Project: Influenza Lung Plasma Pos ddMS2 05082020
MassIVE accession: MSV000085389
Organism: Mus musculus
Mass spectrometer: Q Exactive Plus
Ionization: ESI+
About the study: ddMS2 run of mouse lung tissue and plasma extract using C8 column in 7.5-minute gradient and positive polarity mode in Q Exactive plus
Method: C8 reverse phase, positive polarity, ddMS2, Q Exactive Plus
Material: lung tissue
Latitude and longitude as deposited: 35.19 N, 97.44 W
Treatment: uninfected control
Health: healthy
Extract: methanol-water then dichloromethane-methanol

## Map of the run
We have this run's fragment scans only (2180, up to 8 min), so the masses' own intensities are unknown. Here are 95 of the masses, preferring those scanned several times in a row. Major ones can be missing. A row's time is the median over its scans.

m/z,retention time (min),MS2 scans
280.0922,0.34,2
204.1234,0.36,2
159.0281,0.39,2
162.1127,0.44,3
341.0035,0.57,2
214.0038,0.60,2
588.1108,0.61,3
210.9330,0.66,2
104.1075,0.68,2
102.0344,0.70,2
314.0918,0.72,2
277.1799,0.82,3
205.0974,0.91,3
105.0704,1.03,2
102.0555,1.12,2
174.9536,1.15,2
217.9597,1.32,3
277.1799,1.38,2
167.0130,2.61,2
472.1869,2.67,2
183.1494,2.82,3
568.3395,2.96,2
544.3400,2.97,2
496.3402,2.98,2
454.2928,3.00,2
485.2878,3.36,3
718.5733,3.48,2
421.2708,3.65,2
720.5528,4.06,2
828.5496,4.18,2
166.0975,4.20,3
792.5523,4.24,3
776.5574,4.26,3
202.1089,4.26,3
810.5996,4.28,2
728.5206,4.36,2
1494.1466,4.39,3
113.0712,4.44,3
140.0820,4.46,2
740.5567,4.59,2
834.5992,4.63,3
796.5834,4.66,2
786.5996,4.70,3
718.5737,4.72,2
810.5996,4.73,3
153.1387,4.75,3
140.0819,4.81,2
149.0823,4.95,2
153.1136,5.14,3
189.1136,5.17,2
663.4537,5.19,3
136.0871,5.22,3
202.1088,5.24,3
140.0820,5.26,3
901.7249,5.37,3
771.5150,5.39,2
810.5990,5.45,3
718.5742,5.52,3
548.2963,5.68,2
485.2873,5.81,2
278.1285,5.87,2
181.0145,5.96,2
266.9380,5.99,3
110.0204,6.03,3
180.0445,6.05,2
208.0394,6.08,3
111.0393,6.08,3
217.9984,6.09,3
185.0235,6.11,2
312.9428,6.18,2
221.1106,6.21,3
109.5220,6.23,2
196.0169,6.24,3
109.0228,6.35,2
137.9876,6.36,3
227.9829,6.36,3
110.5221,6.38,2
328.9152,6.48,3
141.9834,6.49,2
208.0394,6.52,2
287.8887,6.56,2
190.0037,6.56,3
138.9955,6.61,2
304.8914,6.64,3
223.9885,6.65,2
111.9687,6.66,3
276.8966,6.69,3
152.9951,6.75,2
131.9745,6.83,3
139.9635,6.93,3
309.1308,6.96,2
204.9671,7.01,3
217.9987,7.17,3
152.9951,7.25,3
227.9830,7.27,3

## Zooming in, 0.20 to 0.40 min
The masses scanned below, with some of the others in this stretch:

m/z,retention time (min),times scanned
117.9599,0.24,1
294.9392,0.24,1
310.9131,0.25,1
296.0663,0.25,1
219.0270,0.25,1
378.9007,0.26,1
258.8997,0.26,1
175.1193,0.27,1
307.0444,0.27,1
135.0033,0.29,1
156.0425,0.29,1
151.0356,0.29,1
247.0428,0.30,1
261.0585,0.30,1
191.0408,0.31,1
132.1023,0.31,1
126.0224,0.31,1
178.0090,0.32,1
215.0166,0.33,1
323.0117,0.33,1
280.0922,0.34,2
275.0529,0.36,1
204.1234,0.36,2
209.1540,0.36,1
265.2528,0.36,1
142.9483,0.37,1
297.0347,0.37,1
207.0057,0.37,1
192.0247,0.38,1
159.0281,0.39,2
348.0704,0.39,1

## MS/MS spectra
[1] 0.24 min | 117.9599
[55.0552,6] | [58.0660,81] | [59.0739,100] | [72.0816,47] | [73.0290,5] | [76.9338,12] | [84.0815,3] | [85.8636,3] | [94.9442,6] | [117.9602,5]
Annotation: Not annotated.

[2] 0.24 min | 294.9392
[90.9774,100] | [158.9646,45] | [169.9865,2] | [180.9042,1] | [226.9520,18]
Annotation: Reads as salt cluster ion.

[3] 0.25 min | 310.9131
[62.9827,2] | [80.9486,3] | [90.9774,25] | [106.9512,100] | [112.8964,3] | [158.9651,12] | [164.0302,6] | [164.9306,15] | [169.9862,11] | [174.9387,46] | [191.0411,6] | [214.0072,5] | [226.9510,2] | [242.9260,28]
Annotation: Reads as inorganic or metal-containing ion.

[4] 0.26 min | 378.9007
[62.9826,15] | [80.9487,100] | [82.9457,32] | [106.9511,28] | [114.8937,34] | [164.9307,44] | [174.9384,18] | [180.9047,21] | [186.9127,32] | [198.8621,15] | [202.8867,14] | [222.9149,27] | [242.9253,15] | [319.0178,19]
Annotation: Reads as inorganic or metal-containing ion.

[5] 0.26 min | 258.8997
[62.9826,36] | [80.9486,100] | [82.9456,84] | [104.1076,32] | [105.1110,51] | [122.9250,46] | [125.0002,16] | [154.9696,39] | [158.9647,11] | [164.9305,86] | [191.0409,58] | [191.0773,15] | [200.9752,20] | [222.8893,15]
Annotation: Reads as inorganic or metal-containing ion. A better scan would help confirm this.

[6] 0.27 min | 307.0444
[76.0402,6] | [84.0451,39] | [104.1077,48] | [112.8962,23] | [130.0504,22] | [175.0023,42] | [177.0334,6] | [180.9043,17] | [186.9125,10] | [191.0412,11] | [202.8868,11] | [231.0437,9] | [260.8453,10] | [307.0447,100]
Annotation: Losses from the precursor: C5H8O4 to 175.0023. Small ions: 130.0504 C5H8NO3+, 104.1077 C5H14NO+, 84.0451 C4H6NO+, 76.0402 C2H6NO2+.

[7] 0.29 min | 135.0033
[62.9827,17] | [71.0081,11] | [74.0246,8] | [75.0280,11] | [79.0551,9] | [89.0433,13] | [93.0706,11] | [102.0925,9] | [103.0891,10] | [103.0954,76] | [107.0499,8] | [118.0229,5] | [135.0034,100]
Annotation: Unknown.

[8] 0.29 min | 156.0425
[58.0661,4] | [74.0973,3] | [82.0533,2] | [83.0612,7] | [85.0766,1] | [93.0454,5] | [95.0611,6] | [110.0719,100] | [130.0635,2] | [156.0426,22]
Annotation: Not annotated.

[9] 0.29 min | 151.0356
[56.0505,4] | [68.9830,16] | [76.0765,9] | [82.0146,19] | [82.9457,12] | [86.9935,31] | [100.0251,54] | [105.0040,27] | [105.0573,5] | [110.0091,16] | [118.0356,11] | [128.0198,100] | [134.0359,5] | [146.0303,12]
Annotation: Probably not a sample metabolite as such: magnesium adduct ion, MgC5H7N2O2+.

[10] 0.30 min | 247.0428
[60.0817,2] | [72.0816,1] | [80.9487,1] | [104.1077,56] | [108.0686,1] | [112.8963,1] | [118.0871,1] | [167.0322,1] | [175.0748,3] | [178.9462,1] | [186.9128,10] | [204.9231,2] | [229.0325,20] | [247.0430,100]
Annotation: Tentative composition C7H12NaO8+. A better scan would help confirm this.

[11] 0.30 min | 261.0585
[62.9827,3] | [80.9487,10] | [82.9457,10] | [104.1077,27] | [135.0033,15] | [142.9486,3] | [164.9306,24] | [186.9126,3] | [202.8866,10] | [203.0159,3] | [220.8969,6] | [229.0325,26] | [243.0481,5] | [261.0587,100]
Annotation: Tentative composition C8H14NaO8+. A better scan would help confirm this.

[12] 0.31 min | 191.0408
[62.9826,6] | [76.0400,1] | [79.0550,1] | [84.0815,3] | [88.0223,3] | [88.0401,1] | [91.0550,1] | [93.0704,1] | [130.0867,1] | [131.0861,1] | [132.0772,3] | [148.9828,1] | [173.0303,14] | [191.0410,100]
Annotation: Losses from the precursor: H2O to 173.0303.

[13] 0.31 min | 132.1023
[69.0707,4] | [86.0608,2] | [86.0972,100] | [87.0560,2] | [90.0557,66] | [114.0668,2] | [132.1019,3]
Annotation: [M+H]+ of C6H13NO2; a weak lead is Leucine, CC(C)CC(N)C(=O)O or something close to it. Likely class: Carboxylic acids and derivatives.
Annotated peaks:
132.1019 C6H14NO2+ (precursor)
90.0557 C3H8NO2+ (C3H6 lost)
86.0972 C5H12N+ (CH2O2 lost)
69.0707 C5H9+ (CH5NO2 lost)

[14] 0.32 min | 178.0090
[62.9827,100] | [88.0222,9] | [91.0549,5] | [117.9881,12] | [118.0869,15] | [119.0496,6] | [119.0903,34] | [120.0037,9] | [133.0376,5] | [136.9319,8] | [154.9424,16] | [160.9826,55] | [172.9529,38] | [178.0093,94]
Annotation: Reads as inorganic or metal-containing ion. A better scan would help confirm this.

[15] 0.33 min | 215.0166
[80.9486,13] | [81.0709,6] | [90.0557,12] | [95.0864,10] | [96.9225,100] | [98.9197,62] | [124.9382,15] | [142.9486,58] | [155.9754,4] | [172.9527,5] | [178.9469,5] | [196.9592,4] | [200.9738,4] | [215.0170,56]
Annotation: Tentative composition C6H8NaO7+. A better scan would help confirm this. Much of the strong signal is not assigned to this ion.

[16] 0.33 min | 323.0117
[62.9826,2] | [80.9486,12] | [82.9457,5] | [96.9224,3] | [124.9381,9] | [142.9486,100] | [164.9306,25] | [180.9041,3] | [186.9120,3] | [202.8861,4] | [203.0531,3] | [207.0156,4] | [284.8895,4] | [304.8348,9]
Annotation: Reads as inorganic or metal-containing ion.

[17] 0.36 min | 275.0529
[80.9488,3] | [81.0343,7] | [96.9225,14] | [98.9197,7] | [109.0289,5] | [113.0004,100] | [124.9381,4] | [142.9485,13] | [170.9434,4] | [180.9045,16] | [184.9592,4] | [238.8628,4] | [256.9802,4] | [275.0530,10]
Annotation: [M+H]+ of C7H15O9P; best candidate, uncertain: COP(=O)(O)OC1C(O)C(O)C(O)C(O)C1O.
Annotated peaks:
275.0530 C7H16O9P+ (precursor)
113.0004 CH6O4P+
109.0289 C6H5O2+
81.0343 C5H5O+
Candidates for C7H15O9P [M+H]+, with the chance of each:
COP(=O)(O)OC1C(O)C(O)C(O)C(O)C1O: 0.69
other: 0.31

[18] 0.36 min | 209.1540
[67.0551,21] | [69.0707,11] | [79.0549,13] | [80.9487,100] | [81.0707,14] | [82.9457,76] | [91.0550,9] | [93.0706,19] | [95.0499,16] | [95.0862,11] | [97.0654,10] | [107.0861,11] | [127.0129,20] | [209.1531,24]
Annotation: The ion is C13H21O2+. A better scan would help confirm this.

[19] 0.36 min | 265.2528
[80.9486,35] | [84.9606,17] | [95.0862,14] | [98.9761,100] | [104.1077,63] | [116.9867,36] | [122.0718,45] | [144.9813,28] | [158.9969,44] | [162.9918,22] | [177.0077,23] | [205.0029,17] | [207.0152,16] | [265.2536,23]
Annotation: Tentative composition C18H33O+. Much of the strong signal is not assigned to this ion.

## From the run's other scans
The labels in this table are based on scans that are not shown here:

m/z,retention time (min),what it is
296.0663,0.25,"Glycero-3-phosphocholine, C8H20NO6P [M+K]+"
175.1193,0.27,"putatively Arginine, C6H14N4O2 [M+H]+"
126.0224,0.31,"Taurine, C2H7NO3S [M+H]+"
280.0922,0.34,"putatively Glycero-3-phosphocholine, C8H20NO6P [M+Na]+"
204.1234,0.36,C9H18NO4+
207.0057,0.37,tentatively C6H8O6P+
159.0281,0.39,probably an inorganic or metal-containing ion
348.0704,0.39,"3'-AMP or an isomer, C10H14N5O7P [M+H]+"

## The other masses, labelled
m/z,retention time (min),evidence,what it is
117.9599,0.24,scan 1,not assigned
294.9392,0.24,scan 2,probably a salt cluster ion
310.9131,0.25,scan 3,probably an inorganic or metal-containing ion
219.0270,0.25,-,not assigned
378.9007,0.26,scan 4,probably an inorganic or metal-containing ion
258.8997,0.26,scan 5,probably an inorganic or metal-containing ion
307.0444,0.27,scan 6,not assigned
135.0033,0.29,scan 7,not assigned
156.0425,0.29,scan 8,not assigned
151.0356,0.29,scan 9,probably a magnesium adduct ion
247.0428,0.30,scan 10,tentatively C7H12NaO8+
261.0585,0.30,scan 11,tentatively C8H14NaO8+
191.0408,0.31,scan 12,not assigned
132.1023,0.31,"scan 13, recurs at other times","tentatively Leucine or an isomer, C6H13NO2 [M+H]+ (perhaps background, or a peak's tail)"
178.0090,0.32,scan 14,probably an inorganic or metal-containing ion
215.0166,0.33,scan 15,tentatively C6H8NaO7+ (the spectrum may be mixed)
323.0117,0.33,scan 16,probably an inorganic or metal-containing ion
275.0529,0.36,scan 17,"tentatively COP(=O)(O)OC1C(O)C(O)C(O)C(O)C1O, C7H15O9P [M+H]+"
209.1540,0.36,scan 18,probably C13H21O2+
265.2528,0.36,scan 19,tentatively C18H33O+ (the spectrum may be mixed)
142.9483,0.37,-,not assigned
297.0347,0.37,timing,probably [M+Na]+ of the molecule that gives 275.0529 (tentatively COP(=O)(O)OC1C(O)C(O)C(O)C(O)C1O)
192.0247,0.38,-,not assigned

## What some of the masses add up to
- At 0.36 min, 2 masses probably come from one molecule, tentatively COP(=O)(O)OC1C(O)C(O)C(O)C(O)C1O (C7H15O9P): 275.0529 [M+H]+ and 297.0347 [M+Na]+.